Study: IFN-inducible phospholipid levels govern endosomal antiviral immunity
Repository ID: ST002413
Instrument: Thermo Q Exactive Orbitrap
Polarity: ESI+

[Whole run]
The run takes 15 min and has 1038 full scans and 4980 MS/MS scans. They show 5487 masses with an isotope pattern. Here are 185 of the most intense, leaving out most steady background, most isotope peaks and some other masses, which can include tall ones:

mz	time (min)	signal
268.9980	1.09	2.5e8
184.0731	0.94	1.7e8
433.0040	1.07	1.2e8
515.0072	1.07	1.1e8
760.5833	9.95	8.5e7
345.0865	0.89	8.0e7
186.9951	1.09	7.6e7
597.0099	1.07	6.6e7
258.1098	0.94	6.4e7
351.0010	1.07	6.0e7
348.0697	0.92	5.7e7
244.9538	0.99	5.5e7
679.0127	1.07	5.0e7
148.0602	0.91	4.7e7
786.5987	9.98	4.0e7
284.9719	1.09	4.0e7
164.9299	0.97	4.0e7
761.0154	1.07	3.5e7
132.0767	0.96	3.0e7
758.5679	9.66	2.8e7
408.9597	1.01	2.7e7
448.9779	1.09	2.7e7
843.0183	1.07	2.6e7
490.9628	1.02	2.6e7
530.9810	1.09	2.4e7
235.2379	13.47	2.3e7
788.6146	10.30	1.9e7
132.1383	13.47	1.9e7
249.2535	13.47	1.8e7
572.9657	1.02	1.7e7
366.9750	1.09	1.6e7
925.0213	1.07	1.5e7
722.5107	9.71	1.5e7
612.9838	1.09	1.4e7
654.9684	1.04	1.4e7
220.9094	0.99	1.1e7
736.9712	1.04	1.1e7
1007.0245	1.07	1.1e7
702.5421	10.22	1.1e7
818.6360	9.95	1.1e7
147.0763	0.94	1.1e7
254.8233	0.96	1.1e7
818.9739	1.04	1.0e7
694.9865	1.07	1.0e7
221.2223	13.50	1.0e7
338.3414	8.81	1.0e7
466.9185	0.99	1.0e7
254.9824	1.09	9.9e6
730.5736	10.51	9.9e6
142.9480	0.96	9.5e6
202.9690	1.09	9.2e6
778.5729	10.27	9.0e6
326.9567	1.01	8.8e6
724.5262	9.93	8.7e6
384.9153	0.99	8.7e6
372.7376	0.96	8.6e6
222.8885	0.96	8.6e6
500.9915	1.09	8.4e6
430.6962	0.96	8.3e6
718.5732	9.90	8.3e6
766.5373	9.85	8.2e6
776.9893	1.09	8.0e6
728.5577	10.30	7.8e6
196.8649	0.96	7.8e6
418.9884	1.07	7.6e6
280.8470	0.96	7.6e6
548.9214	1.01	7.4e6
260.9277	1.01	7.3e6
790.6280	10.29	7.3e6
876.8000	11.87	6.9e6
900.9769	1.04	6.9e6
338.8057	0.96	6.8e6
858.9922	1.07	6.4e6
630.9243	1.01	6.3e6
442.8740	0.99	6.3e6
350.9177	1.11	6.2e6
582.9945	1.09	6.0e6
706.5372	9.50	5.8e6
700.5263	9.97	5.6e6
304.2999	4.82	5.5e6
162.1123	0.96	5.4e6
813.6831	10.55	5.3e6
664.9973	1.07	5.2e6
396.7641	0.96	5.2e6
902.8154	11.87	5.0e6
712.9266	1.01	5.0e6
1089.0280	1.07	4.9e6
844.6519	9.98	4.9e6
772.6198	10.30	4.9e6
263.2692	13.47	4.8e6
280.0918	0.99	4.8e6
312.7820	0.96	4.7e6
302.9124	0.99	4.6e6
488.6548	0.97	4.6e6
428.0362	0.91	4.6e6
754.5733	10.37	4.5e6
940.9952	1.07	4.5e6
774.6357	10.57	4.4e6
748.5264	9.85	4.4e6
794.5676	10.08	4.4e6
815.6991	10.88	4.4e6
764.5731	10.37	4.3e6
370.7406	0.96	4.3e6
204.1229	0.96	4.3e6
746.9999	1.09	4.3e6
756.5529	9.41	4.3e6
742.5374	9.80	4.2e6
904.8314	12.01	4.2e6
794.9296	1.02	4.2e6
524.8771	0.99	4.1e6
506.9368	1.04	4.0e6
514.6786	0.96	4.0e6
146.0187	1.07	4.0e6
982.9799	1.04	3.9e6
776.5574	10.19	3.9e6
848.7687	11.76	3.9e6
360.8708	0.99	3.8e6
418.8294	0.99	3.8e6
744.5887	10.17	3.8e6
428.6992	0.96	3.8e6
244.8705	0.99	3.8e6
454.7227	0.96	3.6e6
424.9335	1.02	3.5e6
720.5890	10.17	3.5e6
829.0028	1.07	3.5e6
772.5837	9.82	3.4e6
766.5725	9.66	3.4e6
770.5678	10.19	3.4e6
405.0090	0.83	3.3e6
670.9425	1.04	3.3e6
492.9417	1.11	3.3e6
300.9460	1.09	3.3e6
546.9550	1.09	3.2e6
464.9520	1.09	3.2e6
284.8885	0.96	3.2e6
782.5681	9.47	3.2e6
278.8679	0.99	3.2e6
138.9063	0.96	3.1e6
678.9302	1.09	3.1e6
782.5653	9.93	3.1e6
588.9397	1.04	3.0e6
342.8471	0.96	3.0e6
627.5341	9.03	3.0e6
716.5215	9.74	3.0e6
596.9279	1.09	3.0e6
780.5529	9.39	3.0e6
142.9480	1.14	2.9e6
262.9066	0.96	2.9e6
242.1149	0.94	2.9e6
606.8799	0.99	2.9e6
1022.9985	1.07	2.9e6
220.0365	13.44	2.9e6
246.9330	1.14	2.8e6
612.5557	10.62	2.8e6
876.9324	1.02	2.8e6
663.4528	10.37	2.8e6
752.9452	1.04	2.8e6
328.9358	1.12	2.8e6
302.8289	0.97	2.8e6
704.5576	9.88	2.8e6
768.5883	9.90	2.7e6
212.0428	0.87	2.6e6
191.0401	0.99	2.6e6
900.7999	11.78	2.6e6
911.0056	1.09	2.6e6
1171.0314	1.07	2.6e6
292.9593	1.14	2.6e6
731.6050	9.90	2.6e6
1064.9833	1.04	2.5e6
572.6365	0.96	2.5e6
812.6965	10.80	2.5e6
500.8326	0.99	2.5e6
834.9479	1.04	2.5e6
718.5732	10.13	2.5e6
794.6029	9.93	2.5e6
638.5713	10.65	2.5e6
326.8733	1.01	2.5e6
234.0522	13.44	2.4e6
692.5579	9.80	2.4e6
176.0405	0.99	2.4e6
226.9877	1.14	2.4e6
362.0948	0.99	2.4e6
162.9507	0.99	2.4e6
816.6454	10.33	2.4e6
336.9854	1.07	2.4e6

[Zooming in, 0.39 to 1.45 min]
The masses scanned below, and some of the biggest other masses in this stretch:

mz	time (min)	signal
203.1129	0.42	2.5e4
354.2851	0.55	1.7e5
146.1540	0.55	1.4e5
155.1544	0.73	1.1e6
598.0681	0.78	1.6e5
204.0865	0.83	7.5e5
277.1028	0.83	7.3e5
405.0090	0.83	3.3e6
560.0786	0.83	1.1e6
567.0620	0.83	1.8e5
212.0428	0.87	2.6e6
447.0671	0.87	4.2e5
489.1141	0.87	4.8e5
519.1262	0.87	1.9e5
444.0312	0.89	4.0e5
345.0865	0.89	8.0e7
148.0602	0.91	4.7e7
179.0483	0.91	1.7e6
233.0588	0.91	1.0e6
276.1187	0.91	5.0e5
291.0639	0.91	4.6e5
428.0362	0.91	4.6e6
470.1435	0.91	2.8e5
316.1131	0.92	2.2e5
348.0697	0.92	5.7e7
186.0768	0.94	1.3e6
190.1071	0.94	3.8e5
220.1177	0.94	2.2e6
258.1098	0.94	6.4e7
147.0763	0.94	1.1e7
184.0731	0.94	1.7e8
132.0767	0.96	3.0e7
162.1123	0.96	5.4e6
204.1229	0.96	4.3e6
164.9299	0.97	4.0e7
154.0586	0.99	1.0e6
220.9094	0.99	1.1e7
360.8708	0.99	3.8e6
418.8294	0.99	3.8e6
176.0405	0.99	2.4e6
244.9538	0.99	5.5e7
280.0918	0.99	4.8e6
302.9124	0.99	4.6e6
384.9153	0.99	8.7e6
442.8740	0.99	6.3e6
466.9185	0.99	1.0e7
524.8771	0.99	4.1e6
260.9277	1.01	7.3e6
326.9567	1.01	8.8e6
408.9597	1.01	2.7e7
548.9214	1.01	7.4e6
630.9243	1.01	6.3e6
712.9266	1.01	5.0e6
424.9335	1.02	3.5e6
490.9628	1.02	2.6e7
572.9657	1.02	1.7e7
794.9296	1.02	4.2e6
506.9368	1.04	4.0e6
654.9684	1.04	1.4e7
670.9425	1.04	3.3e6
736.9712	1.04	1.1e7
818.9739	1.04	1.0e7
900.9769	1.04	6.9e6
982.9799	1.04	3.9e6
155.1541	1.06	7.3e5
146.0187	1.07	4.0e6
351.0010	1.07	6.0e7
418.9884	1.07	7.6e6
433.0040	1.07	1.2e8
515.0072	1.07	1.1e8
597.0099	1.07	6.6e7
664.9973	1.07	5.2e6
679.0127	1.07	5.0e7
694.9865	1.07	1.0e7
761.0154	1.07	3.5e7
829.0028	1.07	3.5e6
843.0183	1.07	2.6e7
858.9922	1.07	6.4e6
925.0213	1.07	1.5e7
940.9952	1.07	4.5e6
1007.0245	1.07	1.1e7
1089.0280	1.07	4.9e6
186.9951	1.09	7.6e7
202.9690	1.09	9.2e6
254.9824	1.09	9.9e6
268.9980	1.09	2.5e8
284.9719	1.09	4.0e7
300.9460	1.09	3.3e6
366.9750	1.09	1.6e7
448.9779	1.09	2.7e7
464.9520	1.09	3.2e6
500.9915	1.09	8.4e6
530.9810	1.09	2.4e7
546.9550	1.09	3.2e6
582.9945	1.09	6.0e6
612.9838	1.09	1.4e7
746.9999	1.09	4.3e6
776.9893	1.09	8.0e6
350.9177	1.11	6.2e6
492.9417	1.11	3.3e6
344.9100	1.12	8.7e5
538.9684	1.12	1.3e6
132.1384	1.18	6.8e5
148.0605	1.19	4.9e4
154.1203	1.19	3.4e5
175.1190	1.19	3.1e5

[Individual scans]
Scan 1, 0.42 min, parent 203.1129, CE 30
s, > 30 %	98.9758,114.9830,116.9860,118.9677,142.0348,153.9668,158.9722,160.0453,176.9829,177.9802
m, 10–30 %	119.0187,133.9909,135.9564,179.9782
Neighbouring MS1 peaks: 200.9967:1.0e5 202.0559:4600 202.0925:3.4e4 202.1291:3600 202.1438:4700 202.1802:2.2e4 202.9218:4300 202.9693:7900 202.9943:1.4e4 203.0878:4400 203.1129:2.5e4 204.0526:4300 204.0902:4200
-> No confident match or formula. The spectrum may be mixed.

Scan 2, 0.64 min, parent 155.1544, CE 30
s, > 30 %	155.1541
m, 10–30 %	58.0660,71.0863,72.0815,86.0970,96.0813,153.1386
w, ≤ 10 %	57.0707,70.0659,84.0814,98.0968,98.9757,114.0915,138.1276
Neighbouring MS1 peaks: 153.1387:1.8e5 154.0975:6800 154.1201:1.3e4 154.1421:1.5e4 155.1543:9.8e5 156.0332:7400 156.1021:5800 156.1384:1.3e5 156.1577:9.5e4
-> Composition C9H19N2+; not identified further. (p = 0.98).
Peaks: 57.0707 C4H9+ (loss of C5H10N2); 58.0660 C3H8N+ (loss of C6H11N); 70.0659 C4H8N+ (loss of C5H11N); 71.0863 C5H11+ (loss of C4H8N2); 72.0815 C4H10N+ (loss of C5H9N); 84.0814 C5H10N+ (loss of C4H9N); 86.0970 C5H12N+ (loss of C4H7N); 96.0813 C6H10N+ (loss of C3H9N); 98.0968 C6H12N+ (loss of C3H7N); 138.1276 C9H16N+ (loss of NH3); 155.1541 C9H19N2+ precursor

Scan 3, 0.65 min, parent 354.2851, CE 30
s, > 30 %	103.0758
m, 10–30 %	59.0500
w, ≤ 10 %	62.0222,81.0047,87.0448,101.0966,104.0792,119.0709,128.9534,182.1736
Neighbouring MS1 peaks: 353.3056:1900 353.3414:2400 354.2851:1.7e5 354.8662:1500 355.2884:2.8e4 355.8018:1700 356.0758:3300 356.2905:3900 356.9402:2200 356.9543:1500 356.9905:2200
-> Ion C17H40NO6+, likely [M+NH4]+ of C17H36O6; structure open. (p = 0.93).
Peaks: 59.0500 C3H7O+; 87.0448 C4H7O2+; 101.0966 C6H13O+; 103.0758 C5H11O2+; 119.0709 C5H11O3+
Candidates for C17H36O6 [M+NH4]+, with the chance of each: CCCCOCCOCCOCOCCOCCOCCCC: 40%; not listed: 60%

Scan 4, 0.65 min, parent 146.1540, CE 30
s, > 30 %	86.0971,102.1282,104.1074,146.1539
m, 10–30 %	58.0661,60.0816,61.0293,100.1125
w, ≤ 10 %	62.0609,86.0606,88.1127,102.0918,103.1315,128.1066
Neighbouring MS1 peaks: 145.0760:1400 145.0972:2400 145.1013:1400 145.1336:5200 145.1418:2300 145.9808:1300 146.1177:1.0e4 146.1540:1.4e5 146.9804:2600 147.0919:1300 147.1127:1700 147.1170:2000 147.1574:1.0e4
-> Composition C8H20NO+; not identified further. (p = 0.93).
Peaks: 58.0661 C3H8N+ (loss of C5H12O); 60.0816 C3H10N+ (loss of C5H10O); 62.0609 C2H8NO+ (loss of C6H12); 86.0971 C5H12N+ (loss of C3H8O); 88.1127 C5H14N+ (loss of C3H6O); 100.1125 C6H14N+ (loss of C2H6O); 102.0918 C5H12NO+ (loss of C3H8); 102.1282 C6H16N+ (loss of C2H4O); 104.1074 C5H14NO+ (loss of C3H6); 146.1539 C8H20NO+ precursor

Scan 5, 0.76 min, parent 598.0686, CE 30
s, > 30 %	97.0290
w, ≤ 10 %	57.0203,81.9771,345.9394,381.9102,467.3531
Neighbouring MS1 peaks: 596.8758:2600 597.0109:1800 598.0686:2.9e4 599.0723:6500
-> Tentatively Uridine 5'-diphosphoglucuronic acid, O=C(O)C1OC(OP(=O)(O)OP(=O)(O)OCC2OC(n3ccc(=O)[nH]c3=O)C(O)C2O)C(O)C(O)C1O or a related isomer (C15H22N2O18P2, [M+NH4]+). (p = 0.70).
Peaks: 97.0290 C5H5O2+
Candidates for C15H22N2O18P2 [M+NH4]+, with the chance of each: Uridine 5'-diphosphoglucuronic acid, O=C(O)C1OC(OP(=O)(O)OP(=O)(O)OCC2OC(n3ccc(=O)[nH]c3=O)C(O)C2O)C(O)C(O)C1O: 35%; not listed: 65%

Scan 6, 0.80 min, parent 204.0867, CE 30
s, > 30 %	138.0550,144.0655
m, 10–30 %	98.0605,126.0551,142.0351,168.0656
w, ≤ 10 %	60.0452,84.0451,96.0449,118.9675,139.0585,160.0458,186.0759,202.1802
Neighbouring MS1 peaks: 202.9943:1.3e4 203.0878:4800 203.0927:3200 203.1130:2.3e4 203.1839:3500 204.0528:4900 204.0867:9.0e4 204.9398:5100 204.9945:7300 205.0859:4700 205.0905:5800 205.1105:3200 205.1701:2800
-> Composition C8H14NO5+; not identified further. (p = 1.00). Likely class: Organooxygen compounds.
Peaks: 60.0452 C2H6NO+; 84.0451 C4H6NO+; 96.0449 C5H6NO+; 98.0605 C5H8NO+; 126.0551 C6H8NO2+ (loss of C2H6O3); 138.0550 C7H8NO2+; 144.0655 C6H10NO3+ (loss of C2H4O2); 168.0656 C8H10NO3+ (loss of 2 H2O); 186.0759 C8H12NO4+ (loss of H2O)

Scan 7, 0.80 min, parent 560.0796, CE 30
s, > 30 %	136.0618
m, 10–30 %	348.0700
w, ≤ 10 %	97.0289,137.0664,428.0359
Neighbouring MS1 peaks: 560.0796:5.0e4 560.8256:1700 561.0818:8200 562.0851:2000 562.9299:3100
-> Adenosine 5'-diphosphoribose, Nc1ncnc2c1ncn2C1OC(COP(=O)(O)OP(=O)(O)OCC(O)C(O)C(O)C=O)C(O)C1O or a close isomer (C15H23N5O14P2, [M+H]+). (p = 1.00).
Peaks: 97.0289 C5H5O2+
Candidates for C15H23N5O14P2 [M+H]+, with the chance of each: Adenosine 5'-diphosphoribose, Nc1ncnc2c1ncn2C1OC(COP(=O)(O)OP(=O)(O)OCC2OC(O)C(O)C2O)C(O)C1O: 13%; not listed: 87%

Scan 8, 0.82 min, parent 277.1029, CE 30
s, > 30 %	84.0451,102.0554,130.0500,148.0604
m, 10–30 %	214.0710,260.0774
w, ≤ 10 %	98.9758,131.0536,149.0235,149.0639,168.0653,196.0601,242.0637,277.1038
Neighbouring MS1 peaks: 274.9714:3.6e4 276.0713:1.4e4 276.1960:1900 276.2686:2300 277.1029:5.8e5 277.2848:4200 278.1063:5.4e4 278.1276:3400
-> [M+H]+, C10H16N2O7, NC(CCC(=O)NC(CCC(=O)O)C(=O)O)C(=O)O, .gamma.-Glutamyl-L-glutamic Acid [level 2].
Peaks: 84.0451 C4H6NO+; 102.0554 C4H8NO2+ (*CCC(N)C(=O)O); 130.0500 C5H8NO3+ (*C(=O)CCC(N)C(=O)O); 148.0604 C5H10NO4+ (*NC(CCC(=O)O)C(=O)O); 149.0235 C8H5O3+; 168.0653 C8H10NO3+; 214.0710 C9H12NO5+ (loss of CH5NO2); 260.0774 C10H14NO7+ (loss of NH3); 277.1038 C10H17N2O7+ precursor

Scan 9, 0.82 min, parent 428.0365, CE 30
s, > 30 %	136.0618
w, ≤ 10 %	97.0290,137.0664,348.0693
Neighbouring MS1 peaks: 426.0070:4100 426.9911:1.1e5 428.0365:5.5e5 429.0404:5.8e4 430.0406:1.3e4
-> C10H15N5O10P2, seen as [M+H]+. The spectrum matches Adenosine 5'-diphosphate, Nc1ncnc2c1ncn2C1OC(COP(=O)(O)OP(=O)(O)O)C(O)C1O (MSI level 2). Could also be Adenosine 3',5'-diphosphate (Nc1ncnc2c1ncn2C1OC(COP(=O)(O)O)C(OP(=O)(O)O)C1O).
Peaks: 97.0290 C5H5O2+

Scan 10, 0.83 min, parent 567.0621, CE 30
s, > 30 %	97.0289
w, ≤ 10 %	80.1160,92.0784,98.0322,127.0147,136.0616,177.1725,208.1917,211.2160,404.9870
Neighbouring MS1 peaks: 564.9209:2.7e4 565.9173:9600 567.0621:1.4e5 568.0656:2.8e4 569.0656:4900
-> Tentatively Uridine diphosphate glucose, O=c1nc(O)ccn1C1OC(COP(=O)(O)OP(=O)(O)OC2OC(CO)C(O)C(O)C2O)C(O)C1O or a related isomer (C15H24N2O17P2, [M+H]+). (p = 0.60).
Peaks: 97.0289 C5H5O2+; 136.0616 C4H10NO4+

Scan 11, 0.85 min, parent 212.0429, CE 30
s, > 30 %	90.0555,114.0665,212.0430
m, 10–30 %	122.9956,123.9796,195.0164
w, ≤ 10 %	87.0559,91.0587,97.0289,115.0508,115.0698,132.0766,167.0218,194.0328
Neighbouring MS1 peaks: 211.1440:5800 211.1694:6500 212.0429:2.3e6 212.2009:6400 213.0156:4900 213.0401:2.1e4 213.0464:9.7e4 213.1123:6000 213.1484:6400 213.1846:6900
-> Neutral formula C4H10N3O5P ([M+H]+); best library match Phosphocreatine, SMILES CN(CC(=O)O)C(=N)NP(=O)(O)O.
Peaks: 87.0559 C3H7N2O+; 90.0555 C3H8NO2+; 114.0665 C4H8N3O+ (loss of H3PO4); 115.0508 C4H7N2O2+ (*C(=N)N(C)CC(=O)O); 123.9796 CH3NO4P+ (loss of C3H8N2O); 132.0766 C4H10N3O2+ (*NC(=N)N(C)CC(=O)O); 167.0218 C3H8N2O4P+ (loss of CH3NO); 194.0328 C4H9N3O4P+ (loss of H2O); 195.0164 C4H8N2O5P+ (loss of NH3); 212.0430 C4H11N3O5P+ precursor

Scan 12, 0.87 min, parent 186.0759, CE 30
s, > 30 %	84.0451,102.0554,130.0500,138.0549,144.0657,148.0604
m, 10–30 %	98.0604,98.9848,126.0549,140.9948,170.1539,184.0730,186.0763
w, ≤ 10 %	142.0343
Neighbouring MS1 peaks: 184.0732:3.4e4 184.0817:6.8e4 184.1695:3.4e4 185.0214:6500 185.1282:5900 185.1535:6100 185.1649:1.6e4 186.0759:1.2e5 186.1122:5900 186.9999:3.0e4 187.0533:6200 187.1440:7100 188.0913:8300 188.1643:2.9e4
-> Composition C8H12NO4+; not identified further. (p = 0.97).
Peaks: 84.0451 C4H6NO+; 98.0604 C5H8NO+ (loss of C3H4O3); 102.0554 C4H8NO2+ (loss of C4H4O2); 126.0549 C6H8NO2+ (loss of C2H4O2); 130.0500 C5H8NO3+ (loss of C3H4O); 138.0549 C7H8NO2+ (loss of CH4O2); 144.0657 C6H10NO3+ (loss of C2H2O); 148.0604 C5H10NO4+ (loss of C3H2)

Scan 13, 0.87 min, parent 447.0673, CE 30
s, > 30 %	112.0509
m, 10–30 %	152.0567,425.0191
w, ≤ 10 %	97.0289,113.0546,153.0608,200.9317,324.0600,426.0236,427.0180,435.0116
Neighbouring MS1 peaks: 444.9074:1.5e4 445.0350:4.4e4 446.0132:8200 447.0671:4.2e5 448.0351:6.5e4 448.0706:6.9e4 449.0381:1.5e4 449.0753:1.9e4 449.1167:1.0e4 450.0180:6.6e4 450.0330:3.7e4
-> [M+H]+ of C11H20N4O11P2; probably Cdp-ethanolamine, NCCOP(=O)(O)OP(=O)(O)OCC1OC(n2ccc(N)nc2=O)C(O)C1O or a near isomer. (p = 0.77).
Peaks: 97.0289 C5H5O2+; 112.0509 C4H6N3O+; 152.0567 C4H10NO5+
Candidates for C11H20N4O11P2 [M+H]+, with the chance of each: Cdp-ethanolamine, NCCOP(=O)(O)OP(=O)(O)OCC1OC(n2ccc(N)nc2=O)C(O)C1O: 23%; not listed: 77%

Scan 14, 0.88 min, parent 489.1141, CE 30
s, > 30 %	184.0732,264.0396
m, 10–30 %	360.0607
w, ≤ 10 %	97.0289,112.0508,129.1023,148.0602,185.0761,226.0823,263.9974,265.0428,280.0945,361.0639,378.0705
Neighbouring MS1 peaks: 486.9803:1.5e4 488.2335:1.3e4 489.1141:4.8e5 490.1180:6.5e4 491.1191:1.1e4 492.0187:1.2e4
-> [M+H]+, C14H26N4O11P2, C[N+](C)(C)CCOP(=O)([O-])OP(=O)(O)OCC1OC(n2ccc(N)nc2=O)C(O)C1O, Citicoline [level 2] No standard was run, so an isomer is possible.
Peaks: 97.0289 C5H5O2+; 112.0508 C4H6N3O+ (*n1ccc(N)nc1=O); 226.0823 C9H12N3O4+ (*CC1OC(n2ccc(N)nc2=O)C(O)C1O); 264.0396 C7H11N3O6P+; 280.0945 C12H14N3O5+; 360.0607 C12H15N3O8P+

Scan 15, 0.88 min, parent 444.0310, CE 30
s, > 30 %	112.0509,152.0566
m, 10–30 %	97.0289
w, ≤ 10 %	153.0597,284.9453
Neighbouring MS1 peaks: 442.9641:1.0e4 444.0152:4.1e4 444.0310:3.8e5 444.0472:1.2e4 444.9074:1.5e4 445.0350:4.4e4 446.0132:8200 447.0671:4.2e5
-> Tentatively Guanosine diphosphate, Nc1nc(=O)c2ncn(C3OC(COP(=O)(O)OP(=O)(O)O)C(O)C3O)c2[nH]1 or a related isomer (C10H15N5O11P2, [M+H]+). (p = 0.64).
Peaks: 97.0289 C5H5O2+; 112.0509 C4H6N3O+
Candidates for C10H15N5O11P2 [M+H]+, with the chance of each: Guanosine diphosphate, Nc1nc(=O)c2ncn(C3OC(COP(=O)(O)OP(=O)(O)O)C(O)C3O)c2[nH]1: 38%; N=C1c2ncn(C3OC(COP(=O)(O)OP(=O)(O)O)C(O)C3O)c2NC2ON12: 4%; not listed: 58%

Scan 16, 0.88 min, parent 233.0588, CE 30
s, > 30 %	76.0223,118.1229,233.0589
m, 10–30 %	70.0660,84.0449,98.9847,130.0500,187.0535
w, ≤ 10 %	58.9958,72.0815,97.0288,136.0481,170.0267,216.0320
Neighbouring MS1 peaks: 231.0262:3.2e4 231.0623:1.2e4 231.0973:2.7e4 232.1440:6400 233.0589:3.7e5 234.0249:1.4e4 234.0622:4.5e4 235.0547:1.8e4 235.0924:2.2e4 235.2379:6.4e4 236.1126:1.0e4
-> Composition C8H13N2O4S+; not identified further. (p = 1.00).
Peaks: 58.9958 C2H3S+; 70.0660 C4H8N+; 72.0815 C4H10N+; 76.0223 C2H6NS+; 84.0449 C4H6NO+; 97.0288 C5H5O2+; 130.0500 C5H8NO3+; 170.0267 C7H8NO2S+ (loss of CH5NO2); 187.0535 C7H11N2O2S+ (loss of CH2O2); 233.0589 C8H13N2O4S+ precursor

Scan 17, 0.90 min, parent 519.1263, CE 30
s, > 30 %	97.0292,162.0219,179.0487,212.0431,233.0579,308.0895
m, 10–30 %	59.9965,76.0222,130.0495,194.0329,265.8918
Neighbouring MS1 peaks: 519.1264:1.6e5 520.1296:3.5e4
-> Low-mass fragments fit 97.0292 C5H5O2+.

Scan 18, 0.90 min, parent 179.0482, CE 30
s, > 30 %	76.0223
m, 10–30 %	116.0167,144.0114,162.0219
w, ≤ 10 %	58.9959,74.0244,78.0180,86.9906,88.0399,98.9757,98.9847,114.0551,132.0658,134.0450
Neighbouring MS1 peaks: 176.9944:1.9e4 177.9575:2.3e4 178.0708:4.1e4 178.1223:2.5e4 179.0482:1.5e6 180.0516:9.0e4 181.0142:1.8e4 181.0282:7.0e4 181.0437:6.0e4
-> C5H10N2O3S, [M+H]+: Cys-gly or an isomer (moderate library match). NC(CS)C(=O)NCC(=O)O.
Peaks: 58.9959 C2H3S+; 76.0223 C2H6NS+; 78.0180 CH4NO3+; 86.9906 C3H3OS+ (loss of C2H8N2O2); 116.0167 C4H6NOS+ (loss of CH5NO2); 144.0114 C5H6NO2S+ (loss of H2O + NH3); 162.0219 C5H8NO3S+ (loss of NH3)

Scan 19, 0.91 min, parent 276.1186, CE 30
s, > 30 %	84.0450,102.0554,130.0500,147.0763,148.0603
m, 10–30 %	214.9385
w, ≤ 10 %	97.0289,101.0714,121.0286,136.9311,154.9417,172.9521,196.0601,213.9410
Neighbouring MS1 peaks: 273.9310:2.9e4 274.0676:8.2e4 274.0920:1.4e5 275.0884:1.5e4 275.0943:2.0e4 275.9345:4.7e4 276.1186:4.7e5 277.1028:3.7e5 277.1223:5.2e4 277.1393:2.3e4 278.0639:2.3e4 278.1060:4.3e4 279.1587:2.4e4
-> Composition C10H18N3O6+; not identified further. (p = 1.00).
Peaks: 84.0450 C4H6NO+; 97.0289 C5H5O2+; 101.0714 C4H9N2O+; 102.0554 C4H8NO2+; 121.0286 C7H5O2+; 130.0500 C5H8NO3+; 147.0763 C5H11N2O3+; 148.0603 C5H10NO4+

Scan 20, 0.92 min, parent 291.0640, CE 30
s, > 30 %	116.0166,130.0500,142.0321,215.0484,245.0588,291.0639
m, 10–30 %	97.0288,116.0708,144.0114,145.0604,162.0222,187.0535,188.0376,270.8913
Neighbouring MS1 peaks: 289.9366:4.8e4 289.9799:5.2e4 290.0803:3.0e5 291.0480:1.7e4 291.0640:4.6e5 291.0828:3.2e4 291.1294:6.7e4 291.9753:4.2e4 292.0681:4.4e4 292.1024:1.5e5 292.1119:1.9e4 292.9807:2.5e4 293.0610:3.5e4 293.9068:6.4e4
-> Composition C10H15N2O6S+; not identified further. (p = 0.90).
Peaks: 97.0288 C5H5O2+; 116.0166 C4H6NOS+; 116.0708 C5H10NO2+; 130.0500 C5H8NO3+; 142.0321 C6H8NOS+; 144.0114 C5H6NO2S+; 145.0604 C5H9N2O3+; 162.0222 C5H8NO3S+; 187.0535 C7H11N2O2S+; 188.0376 C7H10NO3S+; 215.0484 C8H11N2O3S+ (loss of C2H4O3); 291.0639 C10H15N2O6S+ precursor

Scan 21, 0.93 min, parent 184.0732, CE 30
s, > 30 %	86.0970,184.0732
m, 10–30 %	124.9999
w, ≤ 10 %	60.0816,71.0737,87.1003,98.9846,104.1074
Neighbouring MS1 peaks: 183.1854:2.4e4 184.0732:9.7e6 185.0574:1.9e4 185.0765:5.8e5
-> Composition C5H15NO4P+; not identified further. Possibly formed in the source. (p = 1.00).
Peaks: 60.0816 C3H10N+; 86.0970 C5H12N+ (loss of H3PO4); 124.9999 C2H6O4P+ (loss of C3H9N); 184.0732 C5H15NO4P+ precursor

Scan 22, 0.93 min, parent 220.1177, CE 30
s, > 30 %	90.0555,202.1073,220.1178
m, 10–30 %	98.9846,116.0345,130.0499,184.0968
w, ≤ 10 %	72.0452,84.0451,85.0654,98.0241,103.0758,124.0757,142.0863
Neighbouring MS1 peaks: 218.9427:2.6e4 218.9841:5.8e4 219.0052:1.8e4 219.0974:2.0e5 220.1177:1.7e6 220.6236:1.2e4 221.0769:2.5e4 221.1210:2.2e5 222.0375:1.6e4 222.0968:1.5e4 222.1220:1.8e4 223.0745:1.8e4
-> Putatively pantothenic acid (C9H17NO5, [M+H]+): C(=O)(O)CCNC(=O)C(O)C(C)(C)CO.
Peaks: 72.0452 C3H6NO+; 85.0654 C5H9O+; 90.0555 C3H8NO2+; 98.0241 C4H4NO2+; 103.0758 C5H11O2+ (*C(O)C(C)(C)CO); 116.0345 C4H6NO3+ (*C(=O)NCCC(=O)O); 124.0757 C7H10NO+; 142.0863 C7H12NO2+ (loss of C2H6O3); 184.0968 C9H14NO3+ (loss of 2 H2O); 202.1073 C9H16NO4+ (loss of H2O); 220.1178 C9H18NO5+ precursor

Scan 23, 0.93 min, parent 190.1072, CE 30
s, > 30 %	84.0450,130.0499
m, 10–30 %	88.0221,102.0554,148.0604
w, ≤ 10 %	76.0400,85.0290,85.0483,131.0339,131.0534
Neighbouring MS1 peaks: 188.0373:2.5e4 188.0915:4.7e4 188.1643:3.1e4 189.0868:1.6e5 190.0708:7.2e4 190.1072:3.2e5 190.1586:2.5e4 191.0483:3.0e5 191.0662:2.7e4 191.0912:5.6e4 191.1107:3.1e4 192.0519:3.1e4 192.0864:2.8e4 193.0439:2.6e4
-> Composition C8H16NO4+; not identified further. (p = 1.00).
Peaks: 84.0450 C4H6NO+; 102.0554 C4H8NO2+ (loss of C4H8O2); 130.0499 C5H8NO3+ (loss of C3H8O); 148.0604 C5H10NO4+ (loss of C3H6)

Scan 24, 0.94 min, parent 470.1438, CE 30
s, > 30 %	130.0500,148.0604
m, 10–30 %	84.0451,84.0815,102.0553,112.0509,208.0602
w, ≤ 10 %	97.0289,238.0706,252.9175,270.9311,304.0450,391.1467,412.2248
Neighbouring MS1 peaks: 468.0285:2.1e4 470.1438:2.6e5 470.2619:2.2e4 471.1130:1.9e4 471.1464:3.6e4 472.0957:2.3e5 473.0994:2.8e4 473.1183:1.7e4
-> Low-mass fragments fit 130.0500 C5H8NO3+, 112.0509 C4H6N3O+, 102.0553 C4H8NO2+, 97.0289 C5H5O2+, 84.0815 C5H10N+, 84.0451 C4H6NO+. Tentative formulas, best first: C18H25N5O8P+ 0.28.

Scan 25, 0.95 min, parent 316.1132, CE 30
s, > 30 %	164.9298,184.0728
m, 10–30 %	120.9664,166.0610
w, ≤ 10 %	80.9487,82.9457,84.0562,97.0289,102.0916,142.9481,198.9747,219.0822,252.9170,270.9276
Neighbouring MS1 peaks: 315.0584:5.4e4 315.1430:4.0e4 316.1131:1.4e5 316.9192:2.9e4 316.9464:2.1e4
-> Losses from the precursor: C5H8O4 to 184.0728. Low-mass fragments fit 102.0916 C5H12NO+, 97.0289 C5H5O2+, 84.0562 C3H6N3+.

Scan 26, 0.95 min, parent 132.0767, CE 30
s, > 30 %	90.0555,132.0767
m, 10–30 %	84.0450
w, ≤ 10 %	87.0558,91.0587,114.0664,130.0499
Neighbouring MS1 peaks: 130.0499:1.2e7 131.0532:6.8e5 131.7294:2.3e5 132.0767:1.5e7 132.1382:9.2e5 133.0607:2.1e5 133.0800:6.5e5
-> Likely Creatine, CN(CC(=O)O)C(=N)N (C4H9N3O2, [M+H]+). (p = 0.86). Likely class: Carboxylic acids and derivatives.
Peaks: 90.0555 C3H8NO2+ (loss of CH2N2); 132.0767 C4H10N3O2+ precursor
Candidates for C4H9N3O2 [M+H]+, with the chance of each: Creatine, CN(CC(=O)O)C(=N)N: 86%; not listed: 14%

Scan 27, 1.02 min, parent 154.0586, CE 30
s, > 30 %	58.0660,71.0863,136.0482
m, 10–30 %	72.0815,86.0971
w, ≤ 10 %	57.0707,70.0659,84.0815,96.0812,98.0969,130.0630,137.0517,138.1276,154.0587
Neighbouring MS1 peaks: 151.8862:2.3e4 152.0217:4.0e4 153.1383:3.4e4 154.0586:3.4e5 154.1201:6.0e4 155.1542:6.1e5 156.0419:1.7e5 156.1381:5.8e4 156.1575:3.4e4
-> Elutes with scan 26, and the two masses fit one molecule, C4H9N3O2, as [M+H]+ there and [M+Na]+ here. Likely Creatine, CN(CC(=O)O)C(=N)N (C4H9N3O2, [M+Na]+). (p = 0.83). Likely class: Carboxylic acids and derivatives. Another ion of the same compound would help confirm this.
Peaks: 58.0660 C3H8N+ (loss of CHN2NaO2); 70.0659 C4H8N+ (loss of HN2NaO2); 136.0482 C4H7N3NaO+ (loss of H2O); 154.0587 C4H9N3NaO2+ precursor

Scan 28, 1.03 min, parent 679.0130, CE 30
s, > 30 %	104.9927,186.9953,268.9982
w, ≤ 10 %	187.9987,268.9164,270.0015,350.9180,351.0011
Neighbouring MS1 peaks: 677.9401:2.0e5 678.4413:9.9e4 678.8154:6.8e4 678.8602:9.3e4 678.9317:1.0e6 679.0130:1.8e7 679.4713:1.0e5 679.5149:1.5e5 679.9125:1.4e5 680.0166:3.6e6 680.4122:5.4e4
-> Tentative formulas, best first: C21H21N4O16P2S+ 0.08.

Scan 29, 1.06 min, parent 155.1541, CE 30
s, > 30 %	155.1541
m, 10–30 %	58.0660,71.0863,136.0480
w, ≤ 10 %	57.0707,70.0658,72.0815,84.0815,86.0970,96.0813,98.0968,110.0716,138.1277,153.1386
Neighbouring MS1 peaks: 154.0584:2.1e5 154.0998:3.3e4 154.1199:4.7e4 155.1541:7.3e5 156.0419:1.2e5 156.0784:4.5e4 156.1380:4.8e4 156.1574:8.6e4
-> Composition C9H19N2+; not identified further. (p = 0.98).
Peaks: 57.0707 C4H9+ (loss of C5H10N2); 58.0660 C3H8N+ (loss of C6H11N); 70.0658 C4H8N+ (loss of C5H11N); 71.0863 C5H11+ (loss of C4H8N2); 72.0815 C4H10N+ (loss of C5H9N); 84.0815 C5H10N+ (loss of C4H9N); 86.0970 C5H12N+ (loss of C4H7N); 96.0813 C6H10N+ (loss of C3H9N); 98.0968 C6H12N+ (loss of C3H7N); 138.1277 C9H16N+ (loss of NH3); 155.1541 C9H19N2+ precursor

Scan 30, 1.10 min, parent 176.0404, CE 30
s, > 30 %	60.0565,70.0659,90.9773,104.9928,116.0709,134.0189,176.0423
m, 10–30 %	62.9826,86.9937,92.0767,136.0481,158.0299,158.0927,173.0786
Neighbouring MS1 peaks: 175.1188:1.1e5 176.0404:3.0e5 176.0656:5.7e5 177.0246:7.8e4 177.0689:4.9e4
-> Unknown. The spectrum may be mixed.

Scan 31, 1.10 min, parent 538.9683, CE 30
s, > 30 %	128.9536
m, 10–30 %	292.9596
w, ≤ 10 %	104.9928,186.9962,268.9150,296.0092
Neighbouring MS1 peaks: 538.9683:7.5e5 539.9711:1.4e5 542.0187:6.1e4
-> Likely inorganic or metal-containing ion. (p = 0.80)

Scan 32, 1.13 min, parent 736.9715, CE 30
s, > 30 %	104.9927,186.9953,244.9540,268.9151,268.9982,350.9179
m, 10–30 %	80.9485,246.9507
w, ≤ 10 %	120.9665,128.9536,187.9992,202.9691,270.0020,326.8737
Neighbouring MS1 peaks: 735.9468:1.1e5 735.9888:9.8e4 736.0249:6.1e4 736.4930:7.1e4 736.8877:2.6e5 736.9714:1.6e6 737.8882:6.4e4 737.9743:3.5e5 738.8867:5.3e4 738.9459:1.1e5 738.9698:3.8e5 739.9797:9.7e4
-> Probably not a sample metabolite as such: salt cluster ion, C16H24O16ClNa10+. (p = 0.80)

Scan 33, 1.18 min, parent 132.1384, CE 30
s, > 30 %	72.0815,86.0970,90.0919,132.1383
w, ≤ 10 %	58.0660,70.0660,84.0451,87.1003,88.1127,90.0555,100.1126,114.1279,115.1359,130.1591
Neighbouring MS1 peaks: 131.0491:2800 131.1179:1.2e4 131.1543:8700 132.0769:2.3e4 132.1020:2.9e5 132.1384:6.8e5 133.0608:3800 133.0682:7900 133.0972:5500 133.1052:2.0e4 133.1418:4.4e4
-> Composition C7H18NO+; not identified further. (p = 1.00).
Peaks: 58.0660 C3H8N+ (loss of C4H10O); 72.0815 C4H10N+ (loss of C3H8O); 86.0970 C5H12N+ (loss of C2H6O); 88.1127 C5H14N+ (loss of C2H4O); 90.0919 C4H12NO+ (loss of C3H6); 100.1126 C6H14N+ (loss of CH4O); 132.1383 C7H18NO+ precursor

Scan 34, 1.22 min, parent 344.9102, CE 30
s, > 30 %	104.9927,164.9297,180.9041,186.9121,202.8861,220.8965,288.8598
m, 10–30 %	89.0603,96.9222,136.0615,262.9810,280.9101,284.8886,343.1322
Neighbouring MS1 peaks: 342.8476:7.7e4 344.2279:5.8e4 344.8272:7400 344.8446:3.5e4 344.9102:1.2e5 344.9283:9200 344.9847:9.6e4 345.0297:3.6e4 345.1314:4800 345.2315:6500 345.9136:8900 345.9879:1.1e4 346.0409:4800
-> Likely inorganic or metal-containing ion. (p = 0.65) The spectrum may be mixed.

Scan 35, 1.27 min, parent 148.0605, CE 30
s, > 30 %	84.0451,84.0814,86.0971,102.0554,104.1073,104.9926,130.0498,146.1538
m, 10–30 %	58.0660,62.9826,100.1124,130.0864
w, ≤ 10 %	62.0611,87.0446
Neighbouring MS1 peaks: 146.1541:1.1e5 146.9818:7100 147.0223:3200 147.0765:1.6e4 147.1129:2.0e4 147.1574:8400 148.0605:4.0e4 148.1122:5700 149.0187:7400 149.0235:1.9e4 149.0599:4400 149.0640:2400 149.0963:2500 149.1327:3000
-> [M+H]+ of C5H9NO4; best candidate, uncertain: glutamic acid, NC(CCC(=O)O)C(=O)O. Some main peaks are unassigned, so the spectrum may be mixed.

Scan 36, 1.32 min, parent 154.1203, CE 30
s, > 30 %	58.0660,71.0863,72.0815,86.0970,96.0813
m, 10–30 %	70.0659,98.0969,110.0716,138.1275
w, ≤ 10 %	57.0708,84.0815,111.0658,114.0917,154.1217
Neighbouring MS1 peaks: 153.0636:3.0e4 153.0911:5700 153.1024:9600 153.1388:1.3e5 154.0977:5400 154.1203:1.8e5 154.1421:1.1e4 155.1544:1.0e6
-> Composition C7H17NNaO+; not identified further. Another ion of the same compound would help confirm this. (p = 0.92).
Peaks: 57.0708 C4H9+ (loss of C3H8NNaO); 58.0660 C3H8N+ (loss of C4H9NaO); 70.0659 C4H8N+; 71.0863 C5H11+ (loss of C2H6NNaO); 72.0815 C4H10N+ (loss of C3H7NaO); 84.0815 C5H10N+; 86.0970 C5H12N+ (loss of C2H5NaO); 98.0969 C6H12N+; 154.1217 C7H17NNaO+ precursor

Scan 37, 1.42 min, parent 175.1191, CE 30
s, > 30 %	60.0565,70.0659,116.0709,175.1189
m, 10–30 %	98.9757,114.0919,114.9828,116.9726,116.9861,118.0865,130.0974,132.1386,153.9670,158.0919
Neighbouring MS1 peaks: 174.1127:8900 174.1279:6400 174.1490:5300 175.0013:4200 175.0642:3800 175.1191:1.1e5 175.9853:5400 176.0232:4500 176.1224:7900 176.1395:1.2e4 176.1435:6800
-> Ion C6H15N4O2+, likely [M+H]+ of C6H14N4O2; structure open. (p = 0.93).
Peaks: 70.0659 C4H8N+; 116.0709 C5H10NO2+ (loss of CH5N3); 118.0865 C5H12NO2+ (loss of CH3N3); 130.0974 C5H12N3O+ (loss of CH3NO); 175.1189 C6H15N4O2+ precursor
Candidates for C6H14N4O2 [M+H]+, with the chance of each: Arginine, NC(N)=NCCCC(N)C(=O)O: 46%; not listed: 54%

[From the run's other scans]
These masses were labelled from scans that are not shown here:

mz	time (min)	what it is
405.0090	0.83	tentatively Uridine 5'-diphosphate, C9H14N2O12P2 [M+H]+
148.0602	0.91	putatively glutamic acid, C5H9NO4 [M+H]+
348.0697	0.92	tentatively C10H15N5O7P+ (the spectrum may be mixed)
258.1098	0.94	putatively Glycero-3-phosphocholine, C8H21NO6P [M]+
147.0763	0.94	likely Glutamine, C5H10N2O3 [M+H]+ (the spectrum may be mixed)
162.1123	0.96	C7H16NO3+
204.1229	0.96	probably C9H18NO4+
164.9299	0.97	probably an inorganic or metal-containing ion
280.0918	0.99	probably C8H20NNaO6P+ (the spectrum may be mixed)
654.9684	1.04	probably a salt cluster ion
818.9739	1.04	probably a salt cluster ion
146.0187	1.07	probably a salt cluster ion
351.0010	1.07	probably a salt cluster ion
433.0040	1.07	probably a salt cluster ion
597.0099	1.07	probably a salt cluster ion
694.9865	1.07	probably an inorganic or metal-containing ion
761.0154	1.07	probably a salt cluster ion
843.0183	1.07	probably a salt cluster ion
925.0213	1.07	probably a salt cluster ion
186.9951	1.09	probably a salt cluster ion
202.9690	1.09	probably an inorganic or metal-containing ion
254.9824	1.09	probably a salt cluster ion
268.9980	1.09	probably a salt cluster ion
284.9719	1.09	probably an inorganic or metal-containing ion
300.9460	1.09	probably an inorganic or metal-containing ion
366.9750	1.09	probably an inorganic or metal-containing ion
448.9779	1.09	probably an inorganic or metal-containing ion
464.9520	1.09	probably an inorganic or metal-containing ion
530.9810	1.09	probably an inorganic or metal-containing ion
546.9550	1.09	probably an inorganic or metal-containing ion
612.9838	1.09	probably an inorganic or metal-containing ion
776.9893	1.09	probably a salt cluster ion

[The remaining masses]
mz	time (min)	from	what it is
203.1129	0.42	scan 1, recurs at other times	unknown (perhaps background, or a peak's tail)
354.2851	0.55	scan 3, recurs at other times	probably C17H36O6 [M+NH4]+ (perhaps background, or a peak's tail)
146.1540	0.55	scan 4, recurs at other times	C8H20NO+ (perhaps background, or a peak's tail)
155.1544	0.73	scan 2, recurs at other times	C9H19N2+ (perhaps background, or a peak's tail)
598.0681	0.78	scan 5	tentatively Uridine 5'-diphosphoglucuronic acid or an isomer, C15H22N2O18P2 [M+NH4]+
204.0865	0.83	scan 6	C8H14NO5+
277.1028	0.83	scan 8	putatively .gamma.-Glutamyl-L-glutamic Acid, C10H16N2O7 [M+H]+
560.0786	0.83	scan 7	Adenosine 5'-diphosphoribose or an isomer, C15H23N5O14P2 [M+H]+
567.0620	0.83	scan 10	tentatively Uridine diphosphate glucose or an isomer, C15H24N2O17P2 [M+H]+
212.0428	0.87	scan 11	putatively Phosphocreatine, C4H10N3O5P [M+H]+
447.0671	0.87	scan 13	likely Cdp-ethanolamine or an isomer, C11H20N4O11P2 [M+H]+
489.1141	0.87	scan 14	putatively Citicoline, C14H26N4O11P2 [M+H]+
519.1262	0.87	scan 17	unknown
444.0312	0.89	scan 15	tentatively Guanosine diphosphate or an isomer, C10H15N5O11P2 [M+H]+
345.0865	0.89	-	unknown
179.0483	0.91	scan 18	tentatively Cys-gly or an isomer, C5H10N2O3S [M+H]+
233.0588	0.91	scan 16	C8H13N2O4S+
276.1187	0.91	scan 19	C10H18N3O6+
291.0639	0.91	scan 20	C10H15N2O6S+
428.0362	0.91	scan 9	putatively Adenosine 5'-diphosphate or an isomer, C10H15N5O10P2 [M+H]+
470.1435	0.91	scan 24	unknown
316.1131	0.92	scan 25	unknown
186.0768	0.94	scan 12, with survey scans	probably an isotope peak of 184.0731, and not the ion that its scan alone suggests
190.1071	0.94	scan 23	C8H16NO4+
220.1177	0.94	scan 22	putatively pantothenic acid, C9H17NO5 [M+H]+
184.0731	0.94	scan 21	C5H15NO4P+
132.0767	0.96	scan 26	likely Creatine, C4H9N3O2 [M+H]+
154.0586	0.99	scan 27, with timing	probably [M+Na]+ of the molecule that gives 132.0767 (likely Creatine)
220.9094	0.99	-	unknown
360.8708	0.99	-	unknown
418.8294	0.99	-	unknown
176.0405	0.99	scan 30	unknown
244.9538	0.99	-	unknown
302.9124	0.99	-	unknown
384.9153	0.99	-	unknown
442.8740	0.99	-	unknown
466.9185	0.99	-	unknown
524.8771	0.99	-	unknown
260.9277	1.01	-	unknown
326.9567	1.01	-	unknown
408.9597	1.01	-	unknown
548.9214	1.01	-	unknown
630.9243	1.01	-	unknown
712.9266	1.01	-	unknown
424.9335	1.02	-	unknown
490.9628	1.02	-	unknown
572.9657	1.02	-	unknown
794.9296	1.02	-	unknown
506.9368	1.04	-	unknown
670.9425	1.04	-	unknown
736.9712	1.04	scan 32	probably a salt cluster ion
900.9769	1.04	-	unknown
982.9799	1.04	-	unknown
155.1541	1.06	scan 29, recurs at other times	C9H19N2+ (perhaps background, or a peak's tail)
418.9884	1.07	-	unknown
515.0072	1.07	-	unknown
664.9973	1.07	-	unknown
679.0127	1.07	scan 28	unknown
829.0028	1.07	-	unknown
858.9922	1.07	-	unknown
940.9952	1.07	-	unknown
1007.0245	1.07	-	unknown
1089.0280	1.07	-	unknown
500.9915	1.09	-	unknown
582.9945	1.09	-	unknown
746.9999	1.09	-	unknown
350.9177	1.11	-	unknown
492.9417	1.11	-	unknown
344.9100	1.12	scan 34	probably an inorganic or metal-containing ion
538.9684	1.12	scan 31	probably an inorganic or metal-containing ion
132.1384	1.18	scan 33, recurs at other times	C7H18NO+ (perhaps background, or a peak's tail)
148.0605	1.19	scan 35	tentatively glutamic acid, C5H9NO4 [M+H]+ (the spectrum may be mixed)
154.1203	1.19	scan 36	probably C7H17NNaO+
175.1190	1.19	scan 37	probably C6H14N4O2 [M+H]+

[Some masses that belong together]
- At 0.96 min, 2 masses probably come from one molecule, likely Creatine (C4H9N3O2): 132.0767 [M+H]+ and 154.0586 [M+Na]+.